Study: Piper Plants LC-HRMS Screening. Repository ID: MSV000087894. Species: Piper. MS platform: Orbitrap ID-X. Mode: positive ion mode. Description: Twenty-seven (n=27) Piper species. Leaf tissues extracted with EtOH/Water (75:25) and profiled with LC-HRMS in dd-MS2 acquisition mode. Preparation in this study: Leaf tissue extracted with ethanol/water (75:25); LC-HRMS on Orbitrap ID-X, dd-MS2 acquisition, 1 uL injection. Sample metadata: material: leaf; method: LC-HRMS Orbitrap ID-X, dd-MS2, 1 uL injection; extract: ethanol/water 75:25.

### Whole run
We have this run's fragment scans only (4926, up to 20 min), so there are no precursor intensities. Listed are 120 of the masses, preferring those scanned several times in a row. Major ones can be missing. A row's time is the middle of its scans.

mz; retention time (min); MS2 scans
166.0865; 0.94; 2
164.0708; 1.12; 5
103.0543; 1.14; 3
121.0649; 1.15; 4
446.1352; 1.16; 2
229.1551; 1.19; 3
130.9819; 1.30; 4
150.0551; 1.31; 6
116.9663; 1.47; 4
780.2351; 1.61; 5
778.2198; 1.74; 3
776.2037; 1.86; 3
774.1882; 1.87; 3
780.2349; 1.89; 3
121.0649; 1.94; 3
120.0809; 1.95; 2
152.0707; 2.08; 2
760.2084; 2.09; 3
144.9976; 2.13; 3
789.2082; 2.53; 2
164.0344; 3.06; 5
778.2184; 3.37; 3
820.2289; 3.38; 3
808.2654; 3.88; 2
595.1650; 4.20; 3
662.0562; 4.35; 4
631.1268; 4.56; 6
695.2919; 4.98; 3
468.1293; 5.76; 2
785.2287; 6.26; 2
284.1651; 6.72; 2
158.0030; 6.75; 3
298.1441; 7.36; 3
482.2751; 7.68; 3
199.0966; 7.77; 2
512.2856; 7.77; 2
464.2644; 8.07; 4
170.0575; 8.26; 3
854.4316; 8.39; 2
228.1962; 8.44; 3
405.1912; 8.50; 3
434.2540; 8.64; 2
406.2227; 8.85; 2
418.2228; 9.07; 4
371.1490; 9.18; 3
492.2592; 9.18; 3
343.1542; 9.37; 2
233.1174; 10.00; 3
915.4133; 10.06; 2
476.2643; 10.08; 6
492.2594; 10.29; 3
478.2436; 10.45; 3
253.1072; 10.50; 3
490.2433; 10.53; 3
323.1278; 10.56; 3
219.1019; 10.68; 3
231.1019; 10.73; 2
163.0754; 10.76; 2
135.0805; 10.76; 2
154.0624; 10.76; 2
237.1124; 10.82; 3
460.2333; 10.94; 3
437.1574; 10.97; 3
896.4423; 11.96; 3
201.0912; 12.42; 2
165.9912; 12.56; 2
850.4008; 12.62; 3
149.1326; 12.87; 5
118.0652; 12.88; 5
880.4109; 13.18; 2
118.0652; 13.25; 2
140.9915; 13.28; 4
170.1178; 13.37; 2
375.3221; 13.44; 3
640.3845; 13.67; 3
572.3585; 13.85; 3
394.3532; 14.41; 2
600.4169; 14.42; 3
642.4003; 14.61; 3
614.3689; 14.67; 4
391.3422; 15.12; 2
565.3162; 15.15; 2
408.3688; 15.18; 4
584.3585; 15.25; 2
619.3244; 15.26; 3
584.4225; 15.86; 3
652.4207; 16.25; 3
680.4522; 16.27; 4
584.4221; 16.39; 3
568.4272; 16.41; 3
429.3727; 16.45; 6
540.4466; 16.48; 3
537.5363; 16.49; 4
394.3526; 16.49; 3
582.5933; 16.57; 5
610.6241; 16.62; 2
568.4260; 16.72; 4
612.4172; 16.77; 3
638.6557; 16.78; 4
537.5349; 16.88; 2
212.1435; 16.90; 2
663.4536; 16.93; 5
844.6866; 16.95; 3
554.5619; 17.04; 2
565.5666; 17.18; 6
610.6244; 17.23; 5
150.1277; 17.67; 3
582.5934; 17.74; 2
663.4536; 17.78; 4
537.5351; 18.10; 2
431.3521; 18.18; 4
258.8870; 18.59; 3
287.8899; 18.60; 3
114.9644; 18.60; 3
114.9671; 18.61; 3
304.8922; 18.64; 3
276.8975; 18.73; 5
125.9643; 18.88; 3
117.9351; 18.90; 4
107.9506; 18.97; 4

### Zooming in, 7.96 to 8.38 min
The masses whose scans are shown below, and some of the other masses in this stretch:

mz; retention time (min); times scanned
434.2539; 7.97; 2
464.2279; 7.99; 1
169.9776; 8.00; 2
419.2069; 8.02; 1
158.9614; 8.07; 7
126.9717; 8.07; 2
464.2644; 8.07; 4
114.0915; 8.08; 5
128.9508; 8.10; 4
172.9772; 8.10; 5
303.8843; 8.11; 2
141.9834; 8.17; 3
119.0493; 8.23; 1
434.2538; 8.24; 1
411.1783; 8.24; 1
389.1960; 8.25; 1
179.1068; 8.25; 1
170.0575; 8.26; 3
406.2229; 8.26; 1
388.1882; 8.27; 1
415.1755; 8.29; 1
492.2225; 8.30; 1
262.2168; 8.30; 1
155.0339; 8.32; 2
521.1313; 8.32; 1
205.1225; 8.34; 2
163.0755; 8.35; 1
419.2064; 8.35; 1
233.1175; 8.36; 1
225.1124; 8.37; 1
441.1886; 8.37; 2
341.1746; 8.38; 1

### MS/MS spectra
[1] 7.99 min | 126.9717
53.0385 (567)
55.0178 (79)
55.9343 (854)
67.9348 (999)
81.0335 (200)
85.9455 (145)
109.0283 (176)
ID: Reads as iron adduct ion (FeC3H5NO+).

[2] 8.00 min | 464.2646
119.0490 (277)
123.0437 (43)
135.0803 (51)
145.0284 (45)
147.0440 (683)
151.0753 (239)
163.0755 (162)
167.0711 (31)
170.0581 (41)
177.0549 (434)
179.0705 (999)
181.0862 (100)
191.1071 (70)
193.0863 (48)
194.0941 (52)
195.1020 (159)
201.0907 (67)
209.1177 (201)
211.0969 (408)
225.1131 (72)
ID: C25H38NO7+; most likely C25H34O7 as [M+NH4]+. No structure assigned.
Assigned peaks:
- 211.0969: C11H15O4+
- 209.1177: C12H17O3+
- 201.0907: C13H13O2+
- 195.1020: C11H15O3+
- 193.0863: C11H13O3+
- 191.1071: C12H15O2+
- 181.0862: C10H13O3+
- 179.0705: C10H11O3+
- 177.0549: C10H9O3+
- 163.0755: C10H11O2+
- 151.0753: C9H11O2+
- 147.0440: C9H7O2+
- 145.0284: C9H5O2+
- 135.0803: C9H11O+
- 123.0437: C7H7O2+
- 119.0490: C8H7O+

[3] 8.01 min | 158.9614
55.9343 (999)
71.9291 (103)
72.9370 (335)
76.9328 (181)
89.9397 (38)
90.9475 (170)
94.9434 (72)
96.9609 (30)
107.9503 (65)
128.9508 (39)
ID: Reads as salt cluster ion.

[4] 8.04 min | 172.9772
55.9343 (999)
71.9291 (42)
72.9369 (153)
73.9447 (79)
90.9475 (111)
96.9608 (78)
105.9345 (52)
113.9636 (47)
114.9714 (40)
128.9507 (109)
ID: Reads as inorganic or metal-containing ion.

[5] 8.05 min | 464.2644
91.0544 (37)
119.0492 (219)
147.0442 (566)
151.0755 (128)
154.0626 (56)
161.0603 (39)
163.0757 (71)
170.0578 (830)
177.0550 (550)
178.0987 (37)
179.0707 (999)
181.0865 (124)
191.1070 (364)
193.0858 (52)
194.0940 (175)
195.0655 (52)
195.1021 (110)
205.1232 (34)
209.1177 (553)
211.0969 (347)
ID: C25H38NO7+; most likely C25H34O7 as [M+NH4]+. No structure assigned.
Assigned peaks:
- 211.0969: C11H15O4+
- 209.1177: C12H17O3+
- 195.1021: C11H15O3+
- 195.0655: C10H11O4+
- 194.0940: C11H14O3+•
- 193.0858: C11H13O3+
- 191.1070: C12H15O2+
- 181.0865: C10H13O3+
- 179.0707: C10H11O3+
- 177.0550: C10H9O3+
- 170.0578: C8H10O4+•
- 163.0757: C10H11O2+
- 151.0755: C9H11O2+
- 147.0442: C9H7O2+
- 119.0492: C8H7O+

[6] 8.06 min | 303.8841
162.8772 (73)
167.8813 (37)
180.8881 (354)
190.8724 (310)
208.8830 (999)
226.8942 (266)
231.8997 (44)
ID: Reads as inorganic or metal-containing ion.

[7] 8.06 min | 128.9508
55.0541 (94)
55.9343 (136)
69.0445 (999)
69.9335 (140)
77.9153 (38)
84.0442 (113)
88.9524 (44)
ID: Ion formula probably C2H3Cl2O2+. The call may need more than this one scan. Some main peaks are unassigned, so the spectrum may be mixed.

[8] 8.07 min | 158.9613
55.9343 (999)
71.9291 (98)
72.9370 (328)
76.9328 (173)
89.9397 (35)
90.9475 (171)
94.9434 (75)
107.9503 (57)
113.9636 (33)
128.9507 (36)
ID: Reads as salt cluster ion.

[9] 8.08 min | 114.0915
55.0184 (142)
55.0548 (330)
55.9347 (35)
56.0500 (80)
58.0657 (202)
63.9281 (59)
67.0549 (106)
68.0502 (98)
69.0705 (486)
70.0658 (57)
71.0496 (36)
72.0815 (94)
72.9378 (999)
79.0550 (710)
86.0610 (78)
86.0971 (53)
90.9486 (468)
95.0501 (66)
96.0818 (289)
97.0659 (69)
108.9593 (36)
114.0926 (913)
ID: C6H12NO+; most likely C6H11NO as [M+H]+. No structure assigned.
Assigned peaks:
- 114.0926: precursor
- 86.0971: C5H12N+ (loss of CO)
- 79.0550: C6H7+ (loss of H2O + NH3)
- 72.0815: C4H10N+ (loss of C2H2O)
- 70.0658: C4H8N+ (loss of C2H4O)
- 69.0705: C5H9+ (loss of CH3NO)
- 68.0502: C4H6N+ (loss of C2H6O)
- 67.0549: C5H7+ (loss of CH5NO)
- 58.0657: C3H8N+ (loss of C3H4O)
- 56.0500: C3H6N+ (loss of C3H6O)
- 55.0548: C4H7+ (loss of C2H5NO)
- 55.0184: C3H3O+ (loss of C3H9N)
Possible structures (probability):
- 12% Caprolactam, OC1=NCCCCC1 as [M+H]+
- 4% Aminocaproic acid, NCCCCCC(=O)O as [M+H-H2O]+
- 4% Leucine, CC(C)CC(N)C(=O)O as [M+H-H2O]+
- 3% 3-iminohexan-2-one, CCCC(=N)C(C)=O as [M+H]+
- 77% none of these

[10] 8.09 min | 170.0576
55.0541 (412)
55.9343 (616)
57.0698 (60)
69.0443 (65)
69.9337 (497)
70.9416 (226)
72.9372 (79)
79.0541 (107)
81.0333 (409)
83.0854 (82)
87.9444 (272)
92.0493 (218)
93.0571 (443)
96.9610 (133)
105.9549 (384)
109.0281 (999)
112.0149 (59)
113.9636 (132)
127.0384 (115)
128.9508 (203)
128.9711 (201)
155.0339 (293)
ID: Low-mass fragments fit 155.0339 C7H7O4+, 127.0384 C6H7O3+, 109.0281 C6H5O2+, 92.0493 C6H6N+, 81.0333 C5H5O+, 79.0541 C6H7+, 57.0698 C4H9+, 55.0541 C4H7+.

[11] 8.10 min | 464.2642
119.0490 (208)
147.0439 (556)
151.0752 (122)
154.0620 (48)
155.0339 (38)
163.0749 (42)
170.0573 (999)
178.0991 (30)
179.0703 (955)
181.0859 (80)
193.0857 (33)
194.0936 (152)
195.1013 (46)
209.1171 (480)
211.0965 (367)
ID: C25H38NO7+; most likely C25H34O7 as [M+NH4]+. No structure assigned.
Assigned peaks:
- 211.0965: C11H15O4+
- 209.1171: C12H17O3+
- 195.1013: C11H15O3+
- 194.0936: C11H14O3+•
- 181.0859: C10H13O3+
- 179.0703: C10H11O3+
- 170.0573: C8H10O4+•
- 163.0749: C10H11O2+
- 151.0752: C9H11O2+
- 147.0439: C9H7O2+
- 119.0490: C8H7O+

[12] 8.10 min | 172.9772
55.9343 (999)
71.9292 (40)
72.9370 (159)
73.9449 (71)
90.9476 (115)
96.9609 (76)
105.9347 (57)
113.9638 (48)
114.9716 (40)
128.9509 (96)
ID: Reads as inorganic or metal-containing ion.

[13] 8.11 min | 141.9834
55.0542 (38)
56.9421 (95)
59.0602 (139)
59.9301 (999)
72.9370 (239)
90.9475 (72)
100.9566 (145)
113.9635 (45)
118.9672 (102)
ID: Reads as inorganic or metal-containing ion.

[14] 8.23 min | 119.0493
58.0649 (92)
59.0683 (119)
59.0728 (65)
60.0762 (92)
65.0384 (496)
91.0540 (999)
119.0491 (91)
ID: The ion is C8H7O+.
Assigned peaks:
- 119.0491: precursor
- 91.0540: C7H7+ (loss of CO)
- 65.0384: C5H5+ (loss of C3H2O)

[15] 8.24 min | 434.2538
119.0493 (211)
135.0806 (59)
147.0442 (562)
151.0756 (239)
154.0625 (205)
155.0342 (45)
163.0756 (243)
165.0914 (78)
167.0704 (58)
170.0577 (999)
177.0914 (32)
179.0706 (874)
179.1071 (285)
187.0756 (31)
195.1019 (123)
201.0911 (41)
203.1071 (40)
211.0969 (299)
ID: The ion is C24H36NO6+.
Assigned peaks:
- 211.0969: C11H15O4+
- 201.0911: C13H13O2+
- 195.1019: C11H15O3+
- 179.1071: C11H15O2+
- 179.0706: C10H11O3+
- 170.0577: C8H10O4+•
- 167.0704: C9H11O3+
- 165.0914: C10H13O2+
- 163.0756: C10H11O2+
- 155.0342: C7H7O4+
- 154.0625: C8H10O3+•
- 151.0756: C9H11O2+
- 147.0442: C9H7O2+
- 135.0806: C9H11O+
- 119.0493: C8H7O+

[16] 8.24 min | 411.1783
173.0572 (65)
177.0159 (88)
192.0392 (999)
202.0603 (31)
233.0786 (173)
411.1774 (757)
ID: Ion formula probably C22H28NaO6+.
Assigned peaks:
- 411.1774: precursor
- 233.0786: C11H14NaO4+
- 192.0392: C8H9NaO4+•
- 177.0159: C7H6NaO4+
- 173.0572: C9H10NaO2+

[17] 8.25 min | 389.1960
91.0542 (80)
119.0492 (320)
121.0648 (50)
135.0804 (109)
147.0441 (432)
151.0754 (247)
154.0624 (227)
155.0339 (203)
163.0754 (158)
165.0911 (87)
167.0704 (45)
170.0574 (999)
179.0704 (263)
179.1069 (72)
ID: The ion is C22H29O6+.
Assigned peaks:
- 179.1069: C11H15O2+
- 179.0704: C10H11O3+
- 170.0574: C8H10O4+•
- 167.0704: C9H11O3+
- 165.0911: C10H13O2+
- 163.0754: C10H11O2+
- 155.0339: C7H7O4+
- 154.0624: C8H10O3+•
- 151.0754: C9H11O2+
- 147.0441: C9H7O2+
- 135.0804: C9H11O+
- 121.0648: C8H9O+
- 119.0492: C8H7O+
- 91.0542: C7H7+

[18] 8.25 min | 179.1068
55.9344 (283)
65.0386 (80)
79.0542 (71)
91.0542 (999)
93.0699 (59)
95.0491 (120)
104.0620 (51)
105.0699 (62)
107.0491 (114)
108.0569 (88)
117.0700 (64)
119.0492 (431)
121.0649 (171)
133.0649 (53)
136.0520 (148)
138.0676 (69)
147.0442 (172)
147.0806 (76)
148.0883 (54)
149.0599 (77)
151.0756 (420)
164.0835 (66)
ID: C11H15O2+; most likely C11H14O2 as [M+H]+. No structure assigned.
Assigned peaks:
- 151.0756: C9H11O2+ (loss of C2H4)
- 149.0599: C9H9O2+ (loss of C2H6)
- 147.0806: C10H11O+ (loss of CH4O)
- 136.0520: C8H8O2+•
- 133.0649: C9H9O+ (loss of C2H6O)
- 121.0649: C8H9O+ (loss of C3H6O)
- 119.0492: C8H7O+ (loss of C3H8O)
- 117.0700: C9H9+ (loss of C2H6O2)
- 107.0491: C7H7O+ (loss of C4H8O)
- 105.0699: C8H9+ (loss of C3H6O2)
- 95.0491: C6H7O+ (loss of C5H8O)
- 93.0699: C7H9+ (loss of C4H6O2)
- 91.0542: C7H7+ (loss of C4H8O2)
- 79.0542: C6H7+
- 65.0386: C5H5+
Possible structures for C11H14O2 [M+H]+ (probability):
- 27% Methyl isoeugenol, CC=Cc1ccc(OC)c(OC)c1
- 73% none of these

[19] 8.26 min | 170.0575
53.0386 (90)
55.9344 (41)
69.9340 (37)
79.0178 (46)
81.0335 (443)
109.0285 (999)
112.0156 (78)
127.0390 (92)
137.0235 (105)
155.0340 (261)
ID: Low-mass fragments fit 155.0340 C7H7O4+, 127.0390 C6H7O3+, 109.0285 C6H5O2+, 81.0335 C5H5O+, 53.0386 C4H5+. Tentative formulas, best first: C4H13NO4P+ 0.19.

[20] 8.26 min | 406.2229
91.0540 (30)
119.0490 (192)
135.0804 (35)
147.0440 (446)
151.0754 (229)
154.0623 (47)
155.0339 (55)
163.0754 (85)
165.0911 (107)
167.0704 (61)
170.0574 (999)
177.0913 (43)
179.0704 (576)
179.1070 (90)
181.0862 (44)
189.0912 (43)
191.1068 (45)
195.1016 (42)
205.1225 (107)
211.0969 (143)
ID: C22H32NO6+; most likely C22H28O6 as [M+NH4]+. No structure assigned.
Assigned peaks:
- 211.0969: C11H15O4+
- 205.1225: C13H17O2+
- 195.1016: C11H15O3+
- 191.1068: C12H15O2+
- 189.0912: C12H13O2+
- 181.0862: C10H13O3+
- 179.1070: C11H15O2+
- 179.0704: C10H11O3+
- 177.0913: C11H13O2+
- 170.0574: C8H10O4+•
- 167.0704: C9H11O3+
- 165.0911: C10H13O2+
- 163.0754: C10H11O2+
- 155.0339: C7H7O4+
- 151.0754: C9H11O2+
- 147.0440: C9H7O2+
- 119.0490: C8H7O+

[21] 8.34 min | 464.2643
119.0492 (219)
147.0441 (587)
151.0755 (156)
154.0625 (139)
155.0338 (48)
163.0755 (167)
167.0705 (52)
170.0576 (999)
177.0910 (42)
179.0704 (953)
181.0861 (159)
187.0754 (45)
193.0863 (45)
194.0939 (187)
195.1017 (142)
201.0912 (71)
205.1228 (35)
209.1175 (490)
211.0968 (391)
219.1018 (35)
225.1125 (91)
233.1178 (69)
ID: C25H38NO7+; most likely C25H34O7 as [M+NH4]+. No structure assigned.
Assigned peaks:
- 233.1178: C14H17O3+
- 225.1125: C12H17O4+
- 211.0968: C11H15O4+
- 209.1175: C12H17O3+
- 201.0912: C13H13O2+
- 195.1017: C11H15O3+
- 194.0939: C11H14O3+•
- 193.0863: C11H13O3+
- 187.0754: C12H11O2+
- 181.0861: C10H13O3+
- 179.0704: C10H11O3+
- 177.0910: C11H13O2+
- 170.0576: C8H10O4+•
- 167.0705: C9H11O3+
- 163.0755: C10H11O2+
- 155.0338: C7H7O4+
- 154.0625: C8H10O3+•
- 151.0755: C9H11O2+
- 147.0441: C9H7O2+
- 119.0492: C8H7O+

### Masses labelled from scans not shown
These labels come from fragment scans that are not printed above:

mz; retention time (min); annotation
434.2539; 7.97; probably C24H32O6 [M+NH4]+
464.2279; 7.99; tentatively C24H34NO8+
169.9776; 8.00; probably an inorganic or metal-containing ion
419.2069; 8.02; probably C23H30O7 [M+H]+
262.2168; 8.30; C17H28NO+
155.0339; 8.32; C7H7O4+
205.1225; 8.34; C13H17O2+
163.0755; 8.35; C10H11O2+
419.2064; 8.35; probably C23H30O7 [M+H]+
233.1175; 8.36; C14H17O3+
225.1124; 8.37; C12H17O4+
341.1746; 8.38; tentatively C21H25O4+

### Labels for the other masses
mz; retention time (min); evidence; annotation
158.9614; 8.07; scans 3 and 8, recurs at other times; probably a salt cluster ion (perhaps background, or a peak's tail)
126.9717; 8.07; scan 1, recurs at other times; probably an iron adduct ion (perhaps background, or a peak's tail)
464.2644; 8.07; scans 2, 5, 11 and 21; probably C25H34O7 [M+NH4]+
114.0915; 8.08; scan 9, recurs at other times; probably C6H11NO [M+H]+ (perhaps background, or a peak's tail)
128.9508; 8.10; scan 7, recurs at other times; tentatively C2H3Cl2O2+ (the spectrum may be mixed) (perhaps background, or a peak's tail)
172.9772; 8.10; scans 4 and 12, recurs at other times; probably an inorganic or metal-containing ion (perhaps background, or a peak's tail)
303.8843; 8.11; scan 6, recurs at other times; probably an inorganic or metal-containing ion (perhaps background, or a peak's tail)
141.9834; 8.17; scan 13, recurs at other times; probably an inorganic or metal-containing ion (perhaps background, or a peak's tail)
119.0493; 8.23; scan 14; C8H7O+
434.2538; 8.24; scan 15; C24H36NO6+
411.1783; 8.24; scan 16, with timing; probably [M+Na]+ of the molecule that gives 406.2229 (C22H28O6)
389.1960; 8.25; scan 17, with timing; probably [M+H]+ of the molecule that gives 406.2229 (C22H28O6)
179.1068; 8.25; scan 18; probably C11H14O2 [M+H]+
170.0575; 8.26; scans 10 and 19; not assigned
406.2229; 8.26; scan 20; probably C22H28O6 [M+NH4]+
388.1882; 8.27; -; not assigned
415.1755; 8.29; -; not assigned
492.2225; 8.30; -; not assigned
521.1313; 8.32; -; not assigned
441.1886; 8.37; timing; probably [M+Na]+ of the molecule that gives 419.2064 (C23H30O7)

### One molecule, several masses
- At 8.26 min, 3 masses probably come from one molecule, C22H28O6: 406.2229 [M+NH4]+, 389.1960 [M+H]+ and 411.1783 [M+Na]+.
- At 8.35 min, 2 masses probably come from one molecule, C23H30O7: 419.2064 [M+H]+ and 441.1886 [M+Na]+.